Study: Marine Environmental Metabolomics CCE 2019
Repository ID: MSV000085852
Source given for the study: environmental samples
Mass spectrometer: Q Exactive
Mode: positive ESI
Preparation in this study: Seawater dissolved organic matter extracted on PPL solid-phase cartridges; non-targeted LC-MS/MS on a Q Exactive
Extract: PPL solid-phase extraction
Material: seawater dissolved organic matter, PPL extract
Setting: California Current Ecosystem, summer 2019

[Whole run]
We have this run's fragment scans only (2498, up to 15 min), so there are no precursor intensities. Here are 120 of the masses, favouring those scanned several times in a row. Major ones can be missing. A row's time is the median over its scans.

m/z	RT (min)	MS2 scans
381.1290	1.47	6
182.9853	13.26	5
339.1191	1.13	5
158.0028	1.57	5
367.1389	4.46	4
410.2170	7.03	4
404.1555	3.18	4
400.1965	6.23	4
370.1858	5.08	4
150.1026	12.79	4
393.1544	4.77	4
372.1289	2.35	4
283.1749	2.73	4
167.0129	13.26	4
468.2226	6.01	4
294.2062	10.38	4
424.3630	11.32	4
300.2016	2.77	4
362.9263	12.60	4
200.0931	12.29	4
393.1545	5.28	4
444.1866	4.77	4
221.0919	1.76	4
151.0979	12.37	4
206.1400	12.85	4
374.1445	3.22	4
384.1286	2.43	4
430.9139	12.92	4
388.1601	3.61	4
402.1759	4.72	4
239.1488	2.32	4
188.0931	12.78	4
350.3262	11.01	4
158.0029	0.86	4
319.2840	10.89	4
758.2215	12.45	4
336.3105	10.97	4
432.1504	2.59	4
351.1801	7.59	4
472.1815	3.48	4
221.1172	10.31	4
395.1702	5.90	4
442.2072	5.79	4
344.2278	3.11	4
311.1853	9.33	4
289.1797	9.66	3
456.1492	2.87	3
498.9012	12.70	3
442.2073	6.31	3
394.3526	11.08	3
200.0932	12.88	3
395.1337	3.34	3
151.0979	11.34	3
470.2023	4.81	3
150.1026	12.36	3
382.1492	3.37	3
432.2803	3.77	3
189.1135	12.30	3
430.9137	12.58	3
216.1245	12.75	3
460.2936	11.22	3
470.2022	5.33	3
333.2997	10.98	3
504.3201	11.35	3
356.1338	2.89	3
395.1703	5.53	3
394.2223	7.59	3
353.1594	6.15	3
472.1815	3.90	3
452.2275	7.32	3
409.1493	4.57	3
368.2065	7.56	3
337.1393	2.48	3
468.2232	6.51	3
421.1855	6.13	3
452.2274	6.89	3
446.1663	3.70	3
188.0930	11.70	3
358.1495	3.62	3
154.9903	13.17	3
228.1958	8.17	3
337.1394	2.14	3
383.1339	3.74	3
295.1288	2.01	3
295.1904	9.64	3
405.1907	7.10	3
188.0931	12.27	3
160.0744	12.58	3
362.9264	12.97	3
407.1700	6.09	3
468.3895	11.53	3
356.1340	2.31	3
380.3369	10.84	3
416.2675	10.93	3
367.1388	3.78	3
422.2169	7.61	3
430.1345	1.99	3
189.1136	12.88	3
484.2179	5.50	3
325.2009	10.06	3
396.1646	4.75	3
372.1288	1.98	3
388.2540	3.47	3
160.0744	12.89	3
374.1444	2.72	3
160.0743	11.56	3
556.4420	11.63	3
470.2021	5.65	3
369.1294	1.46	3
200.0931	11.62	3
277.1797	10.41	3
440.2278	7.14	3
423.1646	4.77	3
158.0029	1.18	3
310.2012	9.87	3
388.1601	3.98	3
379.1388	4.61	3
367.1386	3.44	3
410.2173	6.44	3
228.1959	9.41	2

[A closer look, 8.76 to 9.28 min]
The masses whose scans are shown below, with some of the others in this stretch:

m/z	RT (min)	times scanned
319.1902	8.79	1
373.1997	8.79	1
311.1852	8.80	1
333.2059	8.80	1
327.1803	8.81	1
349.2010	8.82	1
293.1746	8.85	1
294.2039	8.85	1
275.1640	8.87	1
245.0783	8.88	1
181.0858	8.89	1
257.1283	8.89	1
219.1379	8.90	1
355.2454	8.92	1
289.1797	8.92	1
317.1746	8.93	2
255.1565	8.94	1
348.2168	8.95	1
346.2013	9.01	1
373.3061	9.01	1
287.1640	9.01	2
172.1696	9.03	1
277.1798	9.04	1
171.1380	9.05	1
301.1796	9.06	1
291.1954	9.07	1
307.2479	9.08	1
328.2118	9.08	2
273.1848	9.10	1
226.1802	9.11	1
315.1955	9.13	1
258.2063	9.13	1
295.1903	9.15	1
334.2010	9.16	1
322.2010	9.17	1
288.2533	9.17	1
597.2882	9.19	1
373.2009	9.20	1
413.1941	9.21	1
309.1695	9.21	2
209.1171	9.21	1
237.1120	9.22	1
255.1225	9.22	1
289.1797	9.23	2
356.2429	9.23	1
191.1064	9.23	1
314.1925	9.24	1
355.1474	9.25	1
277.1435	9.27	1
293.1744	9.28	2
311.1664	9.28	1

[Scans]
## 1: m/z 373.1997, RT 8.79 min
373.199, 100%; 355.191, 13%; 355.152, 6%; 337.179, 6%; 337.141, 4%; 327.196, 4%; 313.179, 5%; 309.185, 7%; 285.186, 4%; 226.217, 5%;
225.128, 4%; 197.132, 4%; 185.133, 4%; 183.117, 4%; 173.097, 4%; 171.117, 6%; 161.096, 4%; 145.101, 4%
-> Mass differences fit H2O to 355.191, 2 H2O to 337.179, C2H4O2 to 313.179, CH2O2 + H2O to 309.185. Low-mass fragments fit 145.101 C11H13+.

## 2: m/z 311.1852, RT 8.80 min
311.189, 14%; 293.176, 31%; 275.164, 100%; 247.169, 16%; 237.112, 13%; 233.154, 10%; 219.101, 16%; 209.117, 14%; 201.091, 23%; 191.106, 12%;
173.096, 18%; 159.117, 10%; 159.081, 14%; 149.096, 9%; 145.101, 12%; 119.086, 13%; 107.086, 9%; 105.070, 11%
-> Likely formula C17H26O5 ([M+H]+, ion C17H27O5+).
Assigned peaks:
105.070 = C8H9+
107.086 = C8H11+
119.086 = C9H11+
145.101 = C11H13+
149.096 = C10H13O+
159.081 = C11H11O+
159.117 = C12H15+
191.106 = C12H15O2+
209.117 = C12H17O3+
233.154 = C15H21O2+ (loss of C2H6O3)
237.112 = C13H17O4+ (loss of C4H10O)
275.164 = C17H23O3+ (loss of 2 H2O)
293.176 = C17H25O4+ (loss of H2O)
311.189 = C17H27O5+ (precursor)

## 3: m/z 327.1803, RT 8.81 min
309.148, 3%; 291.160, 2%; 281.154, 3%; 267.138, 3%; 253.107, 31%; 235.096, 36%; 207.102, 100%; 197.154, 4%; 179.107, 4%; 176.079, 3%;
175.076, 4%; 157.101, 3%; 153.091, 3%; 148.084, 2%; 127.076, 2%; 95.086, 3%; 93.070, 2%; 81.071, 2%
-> Likely formula C17H26O6 ([M+H]+, ion C17H27O6+).
Assigned peaks:
207.102 = C12H15O3+

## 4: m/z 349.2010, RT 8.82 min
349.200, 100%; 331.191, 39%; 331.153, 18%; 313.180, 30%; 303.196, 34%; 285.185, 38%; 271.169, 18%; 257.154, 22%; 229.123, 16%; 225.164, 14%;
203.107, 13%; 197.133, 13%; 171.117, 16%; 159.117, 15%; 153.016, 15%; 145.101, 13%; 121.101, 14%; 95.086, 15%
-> Likely formula C20H28O5 ([M+H]+, ion C20H29O5+).
Assigned peaks:
95.086 = C7H11+
121.101 = C9H13+
145.101 = C11H13+
159.117 = C12H15+
171.117 = C13H15+
197.133 = C15H17+
203.107 = C13H15O2+
225.164 = C17H21+
229.123 = C15H17O2+
257.154 = C17H21O2+ (loss of C3H8O3)
271.169 = C18H23O2+ (loss of C2H6O3)
285.185 = C19H25O2+ (loss of CH2O2 + H2O)
303.196 = C19H27O3+ (loss of CH2O2)
313.180 = C20H25O3+ (loss of 2 H2O)
331.191 = C20H27O4+ (loss of H2O)
349.200 = C20H29O5+ (precursor)

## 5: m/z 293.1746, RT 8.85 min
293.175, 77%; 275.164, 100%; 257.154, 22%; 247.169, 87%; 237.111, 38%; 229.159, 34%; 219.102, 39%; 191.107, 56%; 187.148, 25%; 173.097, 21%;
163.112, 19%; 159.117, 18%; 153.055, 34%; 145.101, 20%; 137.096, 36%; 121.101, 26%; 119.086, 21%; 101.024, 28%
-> Appears at about the same time as scan 2, and the two masses fit one molecule, C17H26O5, as [M+H]+ there and [M+H-H2O]+ here. So this ion is probably C17H25O4+.
Assigned peaks:
101.024 = C4H5O3+
119.086 = C9H11+
121.101 = C9H13+
137.096 = C9H13O+
145.101 = C11H13+
153.055 = C8H9O3+
159.117 = C12H15+
163.112 = C11H15O+
173.097 = C12H13O+
187.148 = C14H19+
191.107 = C12H15O2+
219.102 = C13H15O3+ (loss of C4H10O)
229.159 = C16H21O+ (loss of CH2O2 + H2O)
247.169 = C16H23O2+ (loss of CH2O2)
257.154 = C17H21O2+ (loss of 2 H2O)
293.175 = C17H25O4+ (precursor)

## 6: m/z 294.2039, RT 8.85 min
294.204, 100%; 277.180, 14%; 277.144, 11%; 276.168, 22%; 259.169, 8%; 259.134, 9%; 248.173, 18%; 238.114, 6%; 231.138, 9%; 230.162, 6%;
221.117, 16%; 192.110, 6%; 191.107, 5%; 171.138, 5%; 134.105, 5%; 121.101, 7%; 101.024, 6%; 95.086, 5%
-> The ion is C15H29NNaO3+. This ion alone may not settle the call.

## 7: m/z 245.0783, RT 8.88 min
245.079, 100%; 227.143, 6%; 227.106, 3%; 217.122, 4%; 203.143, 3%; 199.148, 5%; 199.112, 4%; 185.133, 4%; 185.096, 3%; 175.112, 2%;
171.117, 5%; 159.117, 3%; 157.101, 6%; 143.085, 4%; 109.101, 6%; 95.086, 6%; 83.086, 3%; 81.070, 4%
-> Likely formula C12H14O4 ([M+Na]+, ion C12H14NaO4+).

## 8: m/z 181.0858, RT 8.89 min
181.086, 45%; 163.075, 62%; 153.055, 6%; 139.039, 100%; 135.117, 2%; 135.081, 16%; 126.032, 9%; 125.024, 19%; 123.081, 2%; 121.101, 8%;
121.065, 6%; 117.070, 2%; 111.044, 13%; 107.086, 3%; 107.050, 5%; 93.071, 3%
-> The ion is C10H13O3+.
Assigned peaks:
107.050 = C7H7O+ (loss of C3H6O2)
111.044 = C6H7O2+ (loss of C4H6O)
121.065 = C8H9O+ (loss of C2H4O2)
125.024 = C6H5O3+ (loss of C4H8)
135.081 = C9H11O+ (loss of CH2O2)
139.039 = C7H7O3+ (loss of C3H6)
153.055 = C8H9O3+ (loss of C2H4)
163.075 = C10H11O2+ (loss of H2O)
181.086 = C10H13O3+ (precursor)

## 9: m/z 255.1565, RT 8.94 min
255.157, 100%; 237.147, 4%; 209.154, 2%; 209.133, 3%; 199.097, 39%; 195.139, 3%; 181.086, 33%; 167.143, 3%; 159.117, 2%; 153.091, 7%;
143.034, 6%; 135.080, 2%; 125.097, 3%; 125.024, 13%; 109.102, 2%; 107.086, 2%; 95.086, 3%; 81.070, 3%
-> Best ion formula, uncertain: C12H24NaO4+. This ion alone may not settle the call.

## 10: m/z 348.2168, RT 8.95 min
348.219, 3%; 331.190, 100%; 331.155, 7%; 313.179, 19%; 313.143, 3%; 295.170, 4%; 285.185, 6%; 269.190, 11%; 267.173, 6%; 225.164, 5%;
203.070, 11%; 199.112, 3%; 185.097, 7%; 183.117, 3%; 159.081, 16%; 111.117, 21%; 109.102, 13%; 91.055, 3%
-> Likely formula C20H26O4 ([M+NH4]+, ion C20H30NO4+).

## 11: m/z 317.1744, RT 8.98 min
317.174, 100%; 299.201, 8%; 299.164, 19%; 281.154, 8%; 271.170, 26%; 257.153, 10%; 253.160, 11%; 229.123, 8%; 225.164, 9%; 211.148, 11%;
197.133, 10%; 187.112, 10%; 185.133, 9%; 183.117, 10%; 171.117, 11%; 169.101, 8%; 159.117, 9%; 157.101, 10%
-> Mass differences fit H2O to 299.164, CH2O2 to 271.170, CH2O2 + H2O to 253.160, C6H10O4 to 171.117. Low-mass fragments fit 171.117 C13H15+, 159.117 C12H15+, 157.101 C12H13+.

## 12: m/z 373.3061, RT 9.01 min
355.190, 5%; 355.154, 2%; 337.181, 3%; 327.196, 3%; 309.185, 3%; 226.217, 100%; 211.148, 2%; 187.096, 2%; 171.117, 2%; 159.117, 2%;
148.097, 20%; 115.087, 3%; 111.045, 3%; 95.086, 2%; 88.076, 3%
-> Likely formula C20H41N2O4 ([M]+, ion C20H41N2O4+).
Assigned peaks:
148.097 = C6H14NO3+
226.217 = C14H28NO+

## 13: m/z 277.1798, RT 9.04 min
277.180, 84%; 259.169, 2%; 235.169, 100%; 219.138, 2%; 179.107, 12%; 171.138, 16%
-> Likely formula C17H24O3 ([M+H]+, ion C17H25O3+).
Candidates for C17H24O3 [M+H]+, with the chance of each:
(3,6-ditert-butyl-2-formylphenyl) acetate, CC(=O)Oc1c(C(C)(C)C)ccc(C(C)(C)C)c1C=O: 9%
(2,6-ditert-butyl-4-formylphenyl) acetate, CC(=O)Oc1c(C(C)(C)C)cc(C=O)cc1C(C)(C)C: 4%
CC(=O)OC=C1C=C(C(C)(C)C)C(=O)C(C(C)(C)C)=C1: 3%
none of these: 84%
Assigned peaks:
171.138 = C10H19O2+
179.107 = C11H15O2+ (loss of C6H10O)
235.169 = C15H23O2+ (loss of C2H2O)
277.180 = C17H25O3+ (precursor)

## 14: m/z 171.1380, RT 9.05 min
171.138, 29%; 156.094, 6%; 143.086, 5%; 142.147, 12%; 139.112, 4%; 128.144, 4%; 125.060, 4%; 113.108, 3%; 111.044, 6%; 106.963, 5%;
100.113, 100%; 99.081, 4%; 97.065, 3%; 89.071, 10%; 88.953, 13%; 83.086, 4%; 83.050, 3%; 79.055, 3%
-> Likely formula C10H18O2 ([M+H]+, ion C10H19O2+). Much of the strong signal is not assigned to this ion.

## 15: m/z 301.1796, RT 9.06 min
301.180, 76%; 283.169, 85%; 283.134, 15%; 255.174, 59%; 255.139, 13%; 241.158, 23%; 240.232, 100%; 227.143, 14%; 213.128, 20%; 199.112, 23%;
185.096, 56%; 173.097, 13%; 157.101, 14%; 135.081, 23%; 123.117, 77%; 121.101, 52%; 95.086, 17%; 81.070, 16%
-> The ion is C19H25O3+.
Assigned peaks:
81.070 = C6H9+
95.086 = C7H11+
121.101 = C9H13+
123.117 = C9H15+
135.081 = C9H11O+
173.097 = C12H13O+
185.096 = C13H13O+
199.112 = C14H15O+
213.128 = C15H17O+ (loss of C4H8O2)
255.139 = C17H19O2+ (loss of C2H6O)
255.174 = C18H23O+ (loss of CH2O2)
301.180 = C19H25O3+ (precursor)

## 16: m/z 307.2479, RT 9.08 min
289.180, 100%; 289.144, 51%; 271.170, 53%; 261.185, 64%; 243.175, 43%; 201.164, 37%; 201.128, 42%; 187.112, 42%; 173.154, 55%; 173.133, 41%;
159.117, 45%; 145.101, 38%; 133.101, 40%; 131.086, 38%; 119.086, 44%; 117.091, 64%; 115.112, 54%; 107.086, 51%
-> The ion is C16H35O5+. This scan alone may not settle the call.

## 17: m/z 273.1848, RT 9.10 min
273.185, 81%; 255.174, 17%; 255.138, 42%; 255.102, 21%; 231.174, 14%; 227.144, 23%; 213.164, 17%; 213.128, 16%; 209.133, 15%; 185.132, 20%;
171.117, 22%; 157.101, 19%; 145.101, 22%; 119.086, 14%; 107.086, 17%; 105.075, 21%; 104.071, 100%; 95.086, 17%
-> The ion is C18H25O2+.
Assigned peaks:
95.086 = C7H11+
107.086 = C8H11+
119.086 = C9H11+
145.101 = C11H13+
157.101 = C12H13+
171.117 = C13H15+
185.132 = C14H17+ (loss of C4H8O2)
209.133 = C16H17+
213.128 = C15H17O+ (loss of C3H8O)
213.164 = C16H21+ (loss of C2H4O2)
227.144 = C16H19O+ (loss of C2H6O)
231.174 = C16H23O+ (loss of C2H2O)
273.185 = C18H25O2+ (precursor)

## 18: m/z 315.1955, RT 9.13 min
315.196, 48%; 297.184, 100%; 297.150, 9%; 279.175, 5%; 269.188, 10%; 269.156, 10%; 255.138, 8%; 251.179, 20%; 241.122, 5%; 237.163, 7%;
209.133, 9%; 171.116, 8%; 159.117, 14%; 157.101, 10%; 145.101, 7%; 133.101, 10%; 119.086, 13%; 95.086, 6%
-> The ion is C20H27O3+.

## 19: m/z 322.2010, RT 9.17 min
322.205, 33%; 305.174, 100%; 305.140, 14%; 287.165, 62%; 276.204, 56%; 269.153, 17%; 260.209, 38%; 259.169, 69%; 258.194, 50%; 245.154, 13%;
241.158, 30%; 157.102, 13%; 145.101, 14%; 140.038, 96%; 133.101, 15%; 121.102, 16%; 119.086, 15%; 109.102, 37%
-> The ion is C18H28NO4+.

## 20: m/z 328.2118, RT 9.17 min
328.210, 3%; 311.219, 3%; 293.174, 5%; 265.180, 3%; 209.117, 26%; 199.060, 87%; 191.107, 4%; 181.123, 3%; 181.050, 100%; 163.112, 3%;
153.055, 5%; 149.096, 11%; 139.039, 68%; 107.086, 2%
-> Likely formula C17H26O5 ([M+NH4]+, ion C17H30NO5+).
Assigned peaks:
139.039 = C7H7O3+
149.096 = C10H13O+
153.055 = C8H9O3+
199.060 = C9H11O5+
209.117 = C12H17O3+
328.210 = C17H30NO5+ (precursor)

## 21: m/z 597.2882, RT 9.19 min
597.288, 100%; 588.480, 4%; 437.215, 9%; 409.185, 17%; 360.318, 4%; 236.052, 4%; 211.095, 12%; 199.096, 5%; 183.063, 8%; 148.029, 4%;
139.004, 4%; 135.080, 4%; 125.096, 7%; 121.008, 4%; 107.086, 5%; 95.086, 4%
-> Likely formula C28H46O12 ([M+Na]+, ion C28H46NaO12+). This scan alone may not settle the call.
Assigned peaks:
95.086 = C7H11+
107.086 = C8H11+
125.096 = C8H13O+
135.080 = C9H11O+
183.063 = C7H12NaO4+
211.095 = C9H16NaO4+
409.185 = C19H30NaO8+
437.215 = C21H34NaO8+
597.288 = C28H46NaO12+ (precursor)

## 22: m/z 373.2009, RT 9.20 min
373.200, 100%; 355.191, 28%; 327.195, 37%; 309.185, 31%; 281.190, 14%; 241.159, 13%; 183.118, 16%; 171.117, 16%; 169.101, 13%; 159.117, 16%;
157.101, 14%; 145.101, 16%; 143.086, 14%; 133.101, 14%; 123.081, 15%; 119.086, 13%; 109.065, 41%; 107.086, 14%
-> Likely formula C22H28O5 ([M+H]+, ion C22H29O5+).
Assigned peaks:
107.086 = C8H11+
109.065 = C7H9O+
119.086 = C9H11+
123.081 = C8H11O+
133.101 = C10H13+
143.086 = C11H11+
145.101 = C11H13+
157.101 = C12H13+
159.117 = C12H15+
169.101 = C13H13+
171.117 = C13H15+
183.118 = C14H15+
241.159 = C17H21O+
281.190 = C20H25O+ (loss of C2H4O4)
309.185 = C21H25O2+ (loss of CH2O2 + H2O)
355.191 = C22H27O4+ (loss of H2O)
373.200 = C22H29O5+ (precursor)

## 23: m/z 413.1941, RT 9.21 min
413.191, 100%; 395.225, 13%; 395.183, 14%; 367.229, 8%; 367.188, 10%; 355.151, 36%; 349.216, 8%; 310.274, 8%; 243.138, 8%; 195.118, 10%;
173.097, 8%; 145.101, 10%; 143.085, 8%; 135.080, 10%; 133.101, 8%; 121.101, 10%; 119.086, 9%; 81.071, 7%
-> Low-mass fragments fit 145.101 C11H13+, 133.101 C10H13+, 121.101 C9H13+, 119.086 C9H11+, 81.071 C6H9+.

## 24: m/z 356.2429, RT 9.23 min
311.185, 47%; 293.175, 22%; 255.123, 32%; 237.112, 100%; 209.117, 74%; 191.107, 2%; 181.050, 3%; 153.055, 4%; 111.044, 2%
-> Likely formula C19H30O5 ([M+NH4]+, ion C19H34NO5+).

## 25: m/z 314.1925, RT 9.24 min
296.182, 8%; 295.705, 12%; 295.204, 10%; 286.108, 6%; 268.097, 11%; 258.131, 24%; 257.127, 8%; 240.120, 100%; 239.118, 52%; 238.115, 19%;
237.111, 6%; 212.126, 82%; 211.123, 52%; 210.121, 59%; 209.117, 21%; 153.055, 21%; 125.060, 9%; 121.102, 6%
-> Mass differences fit C4H8 to 258.131. Low-mass fragments fit 121.102 C9H13+.

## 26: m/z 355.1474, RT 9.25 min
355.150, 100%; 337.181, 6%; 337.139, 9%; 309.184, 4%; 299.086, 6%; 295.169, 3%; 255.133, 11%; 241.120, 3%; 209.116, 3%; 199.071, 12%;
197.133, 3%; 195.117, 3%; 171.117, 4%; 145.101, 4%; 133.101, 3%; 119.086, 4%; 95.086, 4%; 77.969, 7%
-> Mass differences fit C4H8 to 299.086. Low-mass fragments fit 171.117 C13H15+, 145.101 C11H13+, 133.101 C10H13+, 119.086 C9H11+, 95.086 C7H11+.

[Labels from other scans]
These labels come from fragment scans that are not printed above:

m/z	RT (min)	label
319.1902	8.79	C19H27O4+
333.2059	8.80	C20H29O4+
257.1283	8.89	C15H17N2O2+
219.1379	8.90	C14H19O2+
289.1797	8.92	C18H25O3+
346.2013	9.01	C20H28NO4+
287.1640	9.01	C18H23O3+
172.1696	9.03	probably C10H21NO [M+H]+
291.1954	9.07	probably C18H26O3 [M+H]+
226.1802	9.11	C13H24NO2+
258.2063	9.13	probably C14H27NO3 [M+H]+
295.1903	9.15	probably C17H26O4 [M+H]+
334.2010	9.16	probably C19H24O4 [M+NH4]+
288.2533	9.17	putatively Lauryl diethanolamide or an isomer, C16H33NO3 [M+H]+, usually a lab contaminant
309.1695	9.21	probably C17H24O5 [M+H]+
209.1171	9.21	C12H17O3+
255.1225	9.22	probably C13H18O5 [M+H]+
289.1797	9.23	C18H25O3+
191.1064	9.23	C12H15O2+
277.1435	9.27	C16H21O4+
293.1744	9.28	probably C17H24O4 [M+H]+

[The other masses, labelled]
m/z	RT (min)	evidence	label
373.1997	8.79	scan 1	unassigned
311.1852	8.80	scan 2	probably C17H26O5 [M+H]+
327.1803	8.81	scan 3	probably C17H26O6 [M+H]+
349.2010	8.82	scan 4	probably C20H28O5 [M+H]+
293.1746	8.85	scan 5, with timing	probably [M+H-H2O]+ of the molecule that gives 311.1852 (C17H26O5)
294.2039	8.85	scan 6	probably C15H29NNaO3+
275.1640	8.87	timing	probably [M+H-2H2O]+ of the molecule that gives 311.1852 (C17H26O5)
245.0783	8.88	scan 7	probably C12H14O4 [M+Na]+
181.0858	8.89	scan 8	C10H13O3+
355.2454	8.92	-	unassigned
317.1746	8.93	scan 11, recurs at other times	unassigned (perhaps background, or a peak's tail)
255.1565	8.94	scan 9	tentatively C12H24NaO4+
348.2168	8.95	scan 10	probably C20H26O4 [M+NH4]+
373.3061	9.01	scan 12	probably C20H41N2O4 [M]+
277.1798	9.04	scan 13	probably C17H24O3 [M+H]+
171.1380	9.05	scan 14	probably C10H18O2 [M+H]+ (the spectrum may be mixed)
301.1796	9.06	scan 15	C19H25O3+
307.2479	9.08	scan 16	probably C16H35O5+
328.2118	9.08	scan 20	probably C17H26O5 [M+NH4]+
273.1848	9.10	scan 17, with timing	probably [M+H-H2O]+ of the molecule that gives 291.1954 (C18H26O3)
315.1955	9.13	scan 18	probably C20H27O3+
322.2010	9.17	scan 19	probably C18H28NO4+
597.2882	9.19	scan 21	probably C28H46O12 [M+Na]+
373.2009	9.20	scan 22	probably C22H28O5 [M+H]+
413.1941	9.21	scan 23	unassigned
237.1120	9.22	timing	probably [M+H-H2O]+ of the molecule that gives 255.1225 (C13H18O5)
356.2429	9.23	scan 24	probably C19H30O5 [M+NH4]+
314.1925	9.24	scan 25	unassigned
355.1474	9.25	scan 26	unassigned
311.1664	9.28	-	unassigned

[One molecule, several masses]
- At 8.80 min, 3 masses probably come from one molecule, C17H26O5: 311.1852 [M+H]+, 293.1746 [M+H-H2O]+ and 275.1640 [M+H-2H2O]+.
- At 9.07 min, 2 masses probably come from one molecule, C18H26O3: 291.1954 [M+H]+ and 273.1848 [M+H-H2O]+.
- At 9.22 min, 2 masses probably come from one molecule, C13H18O5: 255.1225 [M+H]+ and 237.1120 [M+H-H2O]+.